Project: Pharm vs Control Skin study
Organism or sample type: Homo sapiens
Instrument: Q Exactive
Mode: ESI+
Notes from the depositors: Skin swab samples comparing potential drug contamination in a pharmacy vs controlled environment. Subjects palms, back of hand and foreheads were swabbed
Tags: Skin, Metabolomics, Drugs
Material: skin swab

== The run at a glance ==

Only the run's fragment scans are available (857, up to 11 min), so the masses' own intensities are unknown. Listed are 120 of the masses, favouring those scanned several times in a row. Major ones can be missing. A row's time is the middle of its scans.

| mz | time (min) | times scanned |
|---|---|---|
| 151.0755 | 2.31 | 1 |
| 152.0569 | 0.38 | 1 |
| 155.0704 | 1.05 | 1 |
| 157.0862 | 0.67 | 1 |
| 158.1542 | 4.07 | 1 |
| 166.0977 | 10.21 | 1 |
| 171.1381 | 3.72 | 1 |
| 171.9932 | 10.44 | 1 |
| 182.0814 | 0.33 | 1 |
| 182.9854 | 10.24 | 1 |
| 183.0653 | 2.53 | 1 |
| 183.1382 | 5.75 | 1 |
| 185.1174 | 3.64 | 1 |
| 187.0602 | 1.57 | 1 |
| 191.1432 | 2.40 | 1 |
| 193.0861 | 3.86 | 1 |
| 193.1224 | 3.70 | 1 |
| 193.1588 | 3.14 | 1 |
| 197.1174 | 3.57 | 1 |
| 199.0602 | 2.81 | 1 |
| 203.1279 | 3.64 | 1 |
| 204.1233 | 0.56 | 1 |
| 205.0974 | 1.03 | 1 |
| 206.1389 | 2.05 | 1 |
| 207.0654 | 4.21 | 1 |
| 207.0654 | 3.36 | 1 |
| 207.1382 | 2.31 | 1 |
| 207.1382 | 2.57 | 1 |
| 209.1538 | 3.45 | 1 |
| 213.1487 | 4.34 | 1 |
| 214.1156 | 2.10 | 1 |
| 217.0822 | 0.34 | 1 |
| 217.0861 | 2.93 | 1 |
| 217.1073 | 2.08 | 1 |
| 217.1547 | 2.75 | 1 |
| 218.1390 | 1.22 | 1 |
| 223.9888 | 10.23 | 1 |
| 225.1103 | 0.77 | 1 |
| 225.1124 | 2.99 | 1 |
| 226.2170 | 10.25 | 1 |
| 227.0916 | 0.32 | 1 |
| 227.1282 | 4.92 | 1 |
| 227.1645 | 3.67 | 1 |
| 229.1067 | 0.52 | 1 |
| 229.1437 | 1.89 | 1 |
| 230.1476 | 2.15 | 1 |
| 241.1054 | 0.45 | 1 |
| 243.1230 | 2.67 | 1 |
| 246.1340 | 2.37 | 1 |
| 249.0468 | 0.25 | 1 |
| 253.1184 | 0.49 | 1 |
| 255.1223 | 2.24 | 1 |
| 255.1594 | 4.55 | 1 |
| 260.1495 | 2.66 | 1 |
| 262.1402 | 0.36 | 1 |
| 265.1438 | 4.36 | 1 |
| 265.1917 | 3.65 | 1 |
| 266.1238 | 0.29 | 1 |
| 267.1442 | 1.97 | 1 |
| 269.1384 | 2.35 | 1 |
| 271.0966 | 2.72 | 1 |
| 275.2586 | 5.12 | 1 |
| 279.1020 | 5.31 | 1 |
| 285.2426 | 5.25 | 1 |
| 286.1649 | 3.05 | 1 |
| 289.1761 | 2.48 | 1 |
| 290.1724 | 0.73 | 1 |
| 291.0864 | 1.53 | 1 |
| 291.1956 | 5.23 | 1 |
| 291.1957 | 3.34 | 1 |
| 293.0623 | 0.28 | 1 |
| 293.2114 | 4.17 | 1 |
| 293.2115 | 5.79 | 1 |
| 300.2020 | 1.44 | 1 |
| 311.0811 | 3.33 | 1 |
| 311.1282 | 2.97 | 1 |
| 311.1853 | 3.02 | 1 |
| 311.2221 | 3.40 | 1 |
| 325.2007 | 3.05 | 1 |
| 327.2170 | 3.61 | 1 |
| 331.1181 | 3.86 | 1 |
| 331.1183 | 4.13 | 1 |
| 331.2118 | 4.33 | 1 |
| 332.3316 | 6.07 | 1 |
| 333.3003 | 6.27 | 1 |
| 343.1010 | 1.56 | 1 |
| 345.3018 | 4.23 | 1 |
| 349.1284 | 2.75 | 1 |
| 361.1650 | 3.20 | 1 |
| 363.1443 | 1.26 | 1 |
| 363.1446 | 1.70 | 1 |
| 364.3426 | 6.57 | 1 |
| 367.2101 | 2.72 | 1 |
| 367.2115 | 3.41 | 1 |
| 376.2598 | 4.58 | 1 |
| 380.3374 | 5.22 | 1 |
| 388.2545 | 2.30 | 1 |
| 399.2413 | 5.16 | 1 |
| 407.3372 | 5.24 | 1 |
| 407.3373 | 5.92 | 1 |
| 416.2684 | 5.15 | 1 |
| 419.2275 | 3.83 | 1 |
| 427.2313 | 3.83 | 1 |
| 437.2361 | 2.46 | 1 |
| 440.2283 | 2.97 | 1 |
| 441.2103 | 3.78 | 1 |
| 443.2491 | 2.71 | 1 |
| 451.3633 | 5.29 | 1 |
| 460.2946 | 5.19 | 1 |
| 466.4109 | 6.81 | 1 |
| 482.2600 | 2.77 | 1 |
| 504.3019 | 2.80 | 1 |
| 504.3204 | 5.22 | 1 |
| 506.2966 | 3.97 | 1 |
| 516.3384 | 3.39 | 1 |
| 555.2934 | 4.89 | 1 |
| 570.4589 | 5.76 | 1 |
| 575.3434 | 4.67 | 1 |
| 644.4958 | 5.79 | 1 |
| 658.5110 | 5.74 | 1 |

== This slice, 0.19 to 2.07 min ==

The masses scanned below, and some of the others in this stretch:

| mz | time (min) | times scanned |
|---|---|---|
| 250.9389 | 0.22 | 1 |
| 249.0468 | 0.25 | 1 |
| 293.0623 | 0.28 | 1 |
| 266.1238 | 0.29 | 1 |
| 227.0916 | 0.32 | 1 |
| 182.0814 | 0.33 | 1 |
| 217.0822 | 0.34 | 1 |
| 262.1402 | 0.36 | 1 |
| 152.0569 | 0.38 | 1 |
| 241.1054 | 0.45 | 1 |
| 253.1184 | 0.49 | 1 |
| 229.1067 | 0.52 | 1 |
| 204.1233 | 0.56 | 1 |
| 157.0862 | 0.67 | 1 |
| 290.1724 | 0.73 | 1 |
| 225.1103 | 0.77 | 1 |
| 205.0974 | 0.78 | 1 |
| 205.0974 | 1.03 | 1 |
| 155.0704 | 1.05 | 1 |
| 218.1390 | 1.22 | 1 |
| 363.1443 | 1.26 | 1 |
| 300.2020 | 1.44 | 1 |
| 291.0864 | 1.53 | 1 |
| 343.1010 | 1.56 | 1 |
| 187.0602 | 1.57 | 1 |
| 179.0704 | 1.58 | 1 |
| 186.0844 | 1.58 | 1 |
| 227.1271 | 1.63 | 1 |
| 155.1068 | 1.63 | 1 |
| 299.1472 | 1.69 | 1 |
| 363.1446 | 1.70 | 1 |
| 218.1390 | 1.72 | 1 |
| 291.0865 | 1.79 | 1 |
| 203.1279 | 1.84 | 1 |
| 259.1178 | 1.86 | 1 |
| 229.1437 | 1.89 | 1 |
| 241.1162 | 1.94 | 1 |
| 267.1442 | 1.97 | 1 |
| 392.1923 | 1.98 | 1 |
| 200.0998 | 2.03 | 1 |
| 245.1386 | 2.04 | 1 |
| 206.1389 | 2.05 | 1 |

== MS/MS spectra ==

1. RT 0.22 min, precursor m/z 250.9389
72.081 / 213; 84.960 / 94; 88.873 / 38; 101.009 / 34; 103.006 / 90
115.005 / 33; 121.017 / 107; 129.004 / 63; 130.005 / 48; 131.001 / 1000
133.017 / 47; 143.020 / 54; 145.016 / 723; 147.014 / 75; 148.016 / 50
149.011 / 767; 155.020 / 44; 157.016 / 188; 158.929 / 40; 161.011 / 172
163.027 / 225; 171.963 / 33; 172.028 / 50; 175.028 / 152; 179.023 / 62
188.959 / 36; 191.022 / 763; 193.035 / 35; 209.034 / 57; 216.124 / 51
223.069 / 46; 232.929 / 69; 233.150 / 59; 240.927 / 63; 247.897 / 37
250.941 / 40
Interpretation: Best ion formula, uncertain: C4H5NaO7PS+. A better scan would help confirm this. Much of the strong signal is not assigned to this ion.

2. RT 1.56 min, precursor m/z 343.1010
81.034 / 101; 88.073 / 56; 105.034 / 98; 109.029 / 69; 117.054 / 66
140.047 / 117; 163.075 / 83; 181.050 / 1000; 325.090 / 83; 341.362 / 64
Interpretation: Formula candidates: C13H20NaO9+ 0.51; C19H19O4S+ 0.11. The first would be C13H20O9 as [M+Na]+. Assuming C13H20NaO9+: assigned ions: 325.090 C13H18NaO8+, 181.050 C9H9O4+, 163.075 C10H11O2+, 109.029 C6H5O2+, 105.034 C7H5O+, 81.034 C5H5O+. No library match.

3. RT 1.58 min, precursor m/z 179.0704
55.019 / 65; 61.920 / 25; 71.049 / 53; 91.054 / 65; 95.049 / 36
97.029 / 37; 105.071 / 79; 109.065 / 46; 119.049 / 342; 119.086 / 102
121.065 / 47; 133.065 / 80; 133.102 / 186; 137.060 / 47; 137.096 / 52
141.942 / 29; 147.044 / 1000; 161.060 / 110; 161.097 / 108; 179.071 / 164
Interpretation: Tentatively Methyl 4-hydroxycinnamate, COC(=O)C=Cc1ccc(O)cc1 or a related isomer (C10H10O3, [M+H]+). Estimated probability 0.52.
Chance of each structure for C10H10O3 [M+H]+: Methyl 4-hydroxycinnamate, COC(=O)C=Cc1ccc(O)cc1: 0.38; Coniferyl aldehyde, COc1cc(C=CC=O)ccc1O: 0.07; not listed: 0.55
Annotated peaks: 179.071: C10H11O3+ (precursor); 161.060: C10H9O2+ (loss of H2O); 147.044: C9H7O2+ (loss of CH4O); 137.060: C8H9O2+ (loss of C2H2O); 133.065: C9H9O+ (loss of CH2O2); 121.065: C8H9O+ (loss of C2H2O2); 119.049: C8H7O+ (loss of C2H4O2); 109.065: C7H9O+ (loss of C3H2O2); 105.071: C8H9+ (loss of C2H2O3); 91.054: C7H7+ (loss of C3H4O3); 71.049: C4H7O+; 55.019: C3H3O+

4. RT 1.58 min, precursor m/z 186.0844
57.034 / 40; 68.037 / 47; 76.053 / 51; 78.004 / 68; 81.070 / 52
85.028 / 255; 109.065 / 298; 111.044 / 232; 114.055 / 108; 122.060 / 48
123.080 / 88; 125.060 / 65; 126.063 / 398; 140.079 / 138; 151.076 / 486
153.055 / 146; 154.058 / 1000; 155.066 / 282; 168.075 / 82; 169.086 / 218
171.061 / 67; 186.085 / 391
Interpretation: The ion is C9H13O4+. The selected precursor is its M+1 isotope peak.

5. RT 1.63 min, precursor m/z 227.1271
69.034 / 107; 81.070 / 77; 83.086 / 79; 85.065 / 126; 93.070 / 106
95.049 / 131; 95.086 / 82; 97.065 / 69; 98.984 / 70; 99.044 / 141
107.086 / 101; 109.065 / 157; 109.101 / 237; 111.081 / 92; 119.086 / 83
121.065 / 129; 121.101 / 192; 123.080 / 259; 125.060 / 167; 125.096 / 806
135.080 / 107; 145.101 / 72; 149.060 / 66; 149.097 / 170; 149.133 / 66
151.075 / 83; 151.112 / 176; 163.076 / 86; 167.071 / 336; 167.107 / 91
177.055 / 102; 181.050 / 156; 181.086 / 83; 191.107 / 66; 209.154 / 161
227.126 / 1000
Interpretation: Neutral losses: C2H6O to 181.086, C2H4O2 to 167.107, C5H8O4 to 95.086. Low-mass fragments fit 167.071 C9H11O3+, 151.112 C10H15O+, 149.097 C10H13O+, 135.080 C9H11O+, 125.096 C8H13O+, 125.060 C7H9O2+, 123.080 C8H11O+, 121.101 C9H13+, 121.065 C8H9O+, 119.086 C9H11+, 111.081 C7H11O+, 109.101 C8H13+, 109.065 C7H9O+, 107.086 C8H11+, 99.044 C5H7O2+, 97.065 C6H9O+, 95.086 C7H11+, 95.049 C6H7O+, 93.070 C7H9+, 85.065 C5H9O+, 83.086 C6H11+, 81.070 C6H9+, 69.034 C4H5O+. Formula: undetermined. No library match.

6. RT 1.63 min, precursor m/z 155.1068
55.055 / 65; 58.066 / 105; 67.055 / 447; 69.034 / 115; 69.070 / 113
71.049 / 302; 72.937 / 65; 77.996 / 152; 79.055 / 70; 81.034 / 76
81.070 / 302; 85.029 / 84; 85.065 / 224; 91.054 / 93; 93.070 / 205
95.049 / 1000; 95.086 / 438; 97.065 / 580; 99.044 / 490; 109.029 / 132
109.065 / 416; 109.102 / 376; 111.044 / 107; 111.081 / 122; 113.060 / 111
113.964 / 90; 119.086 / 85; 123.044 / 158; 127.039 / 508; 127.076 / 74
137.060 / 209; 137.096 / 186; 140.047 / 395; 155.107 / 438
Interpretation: C9H15O2+; most likely C9H14O2 as [M+H]+. No structure assigned. Estimated probability 0.83.
Annotated peaks: 155.107: C9H15O2+ (precursor); 137.096: C9H13O+ (loss of H2O); 127.076: C7H11O2+ (loss of C2H4); 119.086: C9H11+ (loss of 2 H2O); 113.060: C6H9O2+ (loss of C3H6); 111.081: C7H11O+ (loss of C2H4O); 111.044: C6H7O2+ (loss of C3H8); 109.102: C8H13+ (loss of CH2O2); 109.065: C7H9O+ (loss of C2H6O); 99.044: C5H7O2+ (loss of C4H8); 97.065: C6H9O+ (loss of C3H6O); 95.086: C7H11+ (loss of C2H4O2); 95.049: C6H7O+ (loss of C3H8O); 93.070: C7H9+ (loss of C2H6O2); 91.054: C7H7+; 85.065: C5H9O+ (loss of C4H6O); 85.029: C4H5O2+ (loss of C5H10); 81.070: C6H9+ (loss of C3H6O2); 81.034: C5H5O+ (loss of C4H10O); 79.055: C6H7+ (loss of C3H8O2); 71.049: C4H7O+ (loss of C5H8O); 69.070: C5H9+ (loss of C4H6O2); 69.034: C4H5O+ (loss of C5H10O); 67.055: C5H7+ (loss of C4H8O2); 55.055: C4H7+

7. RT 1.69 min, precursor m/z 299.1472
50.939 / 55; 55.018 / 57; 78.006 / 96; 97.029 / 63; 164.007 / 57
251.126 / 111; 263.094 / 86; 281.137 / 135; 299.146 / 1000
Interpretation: Best ion formula, uncertain: C13H24NaO6+. A better scan would help confirm this. Estimated probability 0.73.
Annotated peaks: 299.146: C13H24NaO6+ (precursor); 281.137: C13H22NaO5+ (loss of H2O); 251.126: C12H20NaO4+ (loss of CH4O2); 97.029: C5H5O2+; 55.018: C3H3O+

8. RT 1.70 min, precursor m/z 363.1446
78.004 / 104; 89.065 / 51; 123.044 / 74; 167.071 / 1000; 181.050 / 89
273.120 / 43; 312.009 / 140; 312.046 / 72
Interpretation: Best ion formula, uncertain: C19H23O7+. Estimated probability 0.90.
Annotated peaks: 181.050: C9H9O4+; 167.071: C9H11O3+; 123.044: C7H7O2+

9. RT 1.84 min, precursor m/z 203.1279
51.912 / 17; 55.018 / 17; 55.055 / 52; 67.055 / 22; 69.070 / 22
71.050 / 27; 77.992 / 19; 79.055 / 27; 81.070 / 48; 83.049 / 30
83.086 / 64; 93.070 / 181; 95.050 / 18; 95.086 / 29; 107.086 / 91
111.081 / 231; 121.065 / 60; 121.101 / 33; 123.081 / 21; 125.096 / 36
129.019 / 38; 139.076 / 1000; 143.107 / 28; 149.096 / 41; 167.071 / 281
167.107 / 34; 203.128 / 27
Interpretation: Tentatively Sebacic acid, O=C(O)CCCCCCCCC(=O)O or a related isomer (C10H18O4, [M+H]+). Estimated probability 0.53.
Chance of each structure for C10H18O4 [M+H]+: Sebacic acid, O=C(O)CCCCCCCCC(=O)O: 0.44; not listed: 0.56
Annotated peaks: 203.128: C10H19O4+ (precursor); 149.096: C10H13O+ (loss of 3 H2O); 139.076: C8H11O2+; 121.065: C8H9O+; 111.081: C7H11O+ (loss of C3H8O3); 107.086: C8H11+; 93.070: C7H9+; 83.086: C6H11+; 81.070: C6H9+; 55.055: C4H7+

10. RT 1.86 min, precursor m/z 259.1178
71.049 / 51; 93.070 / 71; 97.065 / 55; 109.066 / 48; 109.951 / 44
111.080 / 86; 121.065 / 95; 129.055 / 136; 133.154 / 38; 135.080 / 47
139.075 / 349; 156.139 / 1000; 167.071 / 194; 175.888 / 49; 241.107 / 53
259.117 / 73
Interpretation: Best ion formula, uncertain: C12H19O6+. Another ion of the same compound would help confirm this. Much of the strong signal is not assigned to this ion.

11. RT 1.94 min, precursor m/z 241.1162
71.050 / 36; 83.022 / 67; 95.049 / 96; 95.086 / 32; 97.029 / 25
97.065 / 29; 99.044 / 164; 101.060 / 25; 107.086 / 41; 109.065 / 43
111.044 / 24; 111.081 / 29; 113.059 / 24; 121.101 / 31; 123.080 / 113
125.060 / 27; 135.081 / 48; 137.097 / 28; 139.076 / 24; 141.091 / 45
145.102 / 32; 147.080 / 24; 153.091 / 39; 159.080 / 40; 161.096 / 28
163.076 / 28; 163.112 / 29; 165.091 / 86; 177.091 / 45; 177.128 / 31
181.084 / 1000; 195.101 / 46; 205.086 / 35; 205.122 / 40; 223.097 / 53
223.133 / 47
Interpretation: Low-mass fragments fit 123.080 C8H11O+, 99.044 C5H7O2+. Formula: undetermined. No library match.

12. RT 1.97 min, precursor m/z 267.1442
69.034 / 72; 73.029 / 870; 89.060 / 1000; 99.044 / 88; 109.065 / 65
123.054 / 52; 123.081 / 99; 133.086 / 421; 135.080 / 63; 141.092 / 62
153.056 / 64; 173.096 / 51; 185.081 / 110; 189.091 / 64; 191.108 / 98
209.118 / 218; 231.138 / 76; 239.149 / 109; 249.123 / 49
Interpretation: C11H23O7+; most likely C11H22O7 as [M+H]+. No structure assigned. Estimated probability 0.85.
Chance of each structure for C11H22O7 [M+H]+: O=COCCOCCOCCOCCOCCO (in silico): 0.18; not listed: 0.82
Annotated peaks: 239.149: C10H23O6+ (loss of CO); 185.081: C9H13O4+; 153.056: C8H9O3+; 141.092: C8H13O2+; 135.080: C9H11O+; 133.086: C6H13O3+; 123.081: C8H11O+; 109.065: C7H9O+; 99.044: C5H7O2+; 89.060: C4H9O2+; 73.029: C3H5O2+; 69.034: C4H5O+

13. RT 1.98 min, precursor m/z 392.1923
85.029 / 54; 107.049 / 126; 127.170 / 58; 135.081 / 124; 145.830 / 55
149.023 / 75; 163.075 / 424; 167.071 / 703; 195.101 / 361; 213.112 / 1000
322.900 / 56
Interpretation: Tentatively Dihydrosyringin, COc1cc(CCCO)cc(OC)c1OC1OC(CO)C(O)C(O)C1O or a related isomer (C17H26O9, [M+NH4]+). Estimated probability 0.60.
Annotated peaks: 213.112: C11H17O4+; 195.101: C11H15O3+; 167.071: C9H11O3+; 163.075: C10H11O2+; 149.023: C8H5O3+; 135.081: C9H11O+; 107.049: C7H7O+; 85.029: C4H5O2+

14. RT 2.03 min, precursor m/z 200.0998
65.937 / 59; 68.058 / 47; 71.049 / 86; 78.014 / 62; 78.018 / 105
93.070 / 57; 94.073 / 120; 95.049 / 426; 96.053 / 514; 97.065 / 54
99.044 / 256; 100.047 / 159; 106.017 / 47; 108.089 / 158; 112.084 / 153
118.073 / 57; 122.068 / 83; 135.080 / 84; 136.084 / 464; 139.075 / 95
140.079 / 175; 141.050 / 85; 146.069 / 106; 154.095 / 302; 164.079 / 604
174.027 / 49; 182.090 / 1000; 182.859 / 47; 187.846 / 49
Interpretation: Best ion formula, uncertain: C10H15O4+. The selected precursor is its M+1 isotope peak.

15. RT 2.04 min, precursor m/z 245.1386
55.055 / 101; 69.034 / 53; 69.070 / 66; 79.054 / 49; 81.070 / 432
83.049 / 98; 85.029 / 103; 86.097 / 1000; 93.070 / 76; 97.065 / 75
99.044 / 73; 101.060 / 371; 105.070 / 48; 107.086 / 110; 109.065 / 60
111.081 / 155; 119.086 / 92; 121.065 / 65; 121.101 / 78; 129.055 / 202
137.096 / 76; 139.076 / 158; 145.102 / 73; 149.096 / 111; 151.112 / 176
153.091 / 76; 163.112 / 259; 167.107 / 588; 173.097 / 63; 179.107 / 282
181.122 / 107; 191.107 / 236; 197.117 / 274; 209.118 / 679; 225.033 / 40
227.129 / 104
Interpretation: Neutral losses: H2O to 227.129, 2 H2O to 209.118, 3 H2O to 191.107, CH2O2 + H2O to 181.122. Low-mass fragments fit 153.091 C9H13O2+, 151.112 C10H15O+, 139.076 C8H11O2+, 137.096 C9H13O+, 129.055 C6H9O3+, 121.101 C9H13+, 111.081 C7H11O+, 109.065 C7H9O+, 107.086 C8H11+, 101.060 C5H9O2+, 99.044 C5H7O2+, 97.065 C6H9O+, 93.070 C7H9+, 86.097 C5H12N+, 85.029 C4H5O2+, 83.049 C5H7O+, 81.070 C6H9+, 69.070 C5H9+, 69.034 C4H5O+. Possible markers: 86.097 (leucine or isoleucine immonium). Formula: undetermined. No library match.

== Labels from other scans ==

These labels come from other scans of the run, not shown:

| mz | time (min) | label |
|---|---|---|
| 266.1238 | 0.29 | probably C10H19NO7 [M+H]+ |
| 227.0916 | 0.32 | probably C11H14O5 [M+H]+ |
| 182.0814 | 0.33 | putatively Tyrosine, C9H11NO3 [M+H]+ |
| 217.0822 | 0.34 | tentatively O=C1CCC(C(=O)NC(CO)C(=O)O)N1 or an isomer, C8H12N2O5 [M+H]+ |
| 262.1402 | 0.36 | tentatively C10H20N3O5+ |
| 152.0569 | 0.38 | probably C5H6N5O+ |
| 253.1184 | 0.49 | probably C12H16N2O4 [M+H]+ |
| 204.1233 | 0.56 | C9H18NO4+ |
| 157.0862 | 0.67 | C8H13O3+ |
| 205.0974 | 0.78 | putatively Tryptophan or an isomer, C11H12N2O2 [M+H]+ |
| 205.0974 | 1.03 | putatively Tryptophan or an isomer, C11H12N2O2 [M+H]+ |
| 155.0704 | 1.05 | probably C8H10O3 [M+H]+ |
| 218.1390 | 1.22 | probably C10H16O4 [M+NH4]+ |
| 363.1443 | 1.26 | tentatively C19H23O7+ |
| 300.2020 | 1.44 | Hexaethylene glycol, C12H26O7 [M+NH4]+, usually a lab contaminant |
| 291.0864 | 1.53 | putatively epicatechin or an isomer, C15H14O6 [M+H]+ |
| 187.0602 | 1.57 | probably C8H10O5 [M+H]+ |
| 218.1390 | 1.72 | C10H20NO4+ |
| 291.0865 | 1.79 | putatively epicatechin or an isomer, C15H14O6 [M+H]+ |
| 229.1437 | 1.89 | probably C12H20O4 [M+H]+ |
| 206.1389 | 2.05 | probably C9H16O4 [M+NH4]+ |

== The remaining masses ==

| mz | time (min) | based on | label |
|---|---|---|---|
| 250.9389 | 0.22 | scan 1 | tentatively C4H5NaO7PS+ (the spectrum may be mixed) |
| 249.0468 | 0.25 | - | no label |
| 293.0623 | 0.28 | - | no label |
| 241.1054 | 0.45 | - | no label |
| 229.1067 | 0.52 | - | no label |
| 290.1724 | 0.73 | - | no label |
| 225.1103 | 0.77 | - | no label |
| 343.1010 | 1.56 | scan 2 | no label |
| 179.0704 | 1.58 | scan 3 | tentatively Methyl 4-hydroxycinnamate or an isomer, C10H10O3 [M+H]+ |
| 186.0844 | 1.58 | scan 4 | perhaps an isotope peak of C9H13O4+ |
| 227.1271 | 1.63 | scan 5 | no label |
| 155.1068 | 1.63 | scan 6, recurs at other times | probably C9H14O2 [M+H]+ (perhaps background, or a peak's tail) |
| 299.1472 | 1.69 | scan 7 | tentatively C13H24NaO6+ |
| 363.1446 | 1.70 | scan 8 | tentatively C19H23O7+ |
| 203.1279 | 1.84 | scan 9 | tentatively Sebacic acid or an isomer, C10H18O4 [M+H]+ |
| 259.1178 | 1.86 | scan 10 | tentatively C12H19O6+ (the spectrum may be mixed) |
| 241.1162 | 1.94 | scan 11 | no label |
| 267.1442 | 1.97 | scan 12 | probably C11H22O7 [M+H]+, in a PEG-type series, so probably a contaminant |
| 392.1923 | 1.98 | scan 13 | tentatively Dihydrosyringin or an isomer, C17H26O9 [M+NH4]+ |
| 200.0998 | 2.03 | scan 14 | perhaps an isotope peak of C10H15O4+ |
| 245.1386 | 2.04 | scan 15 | no label |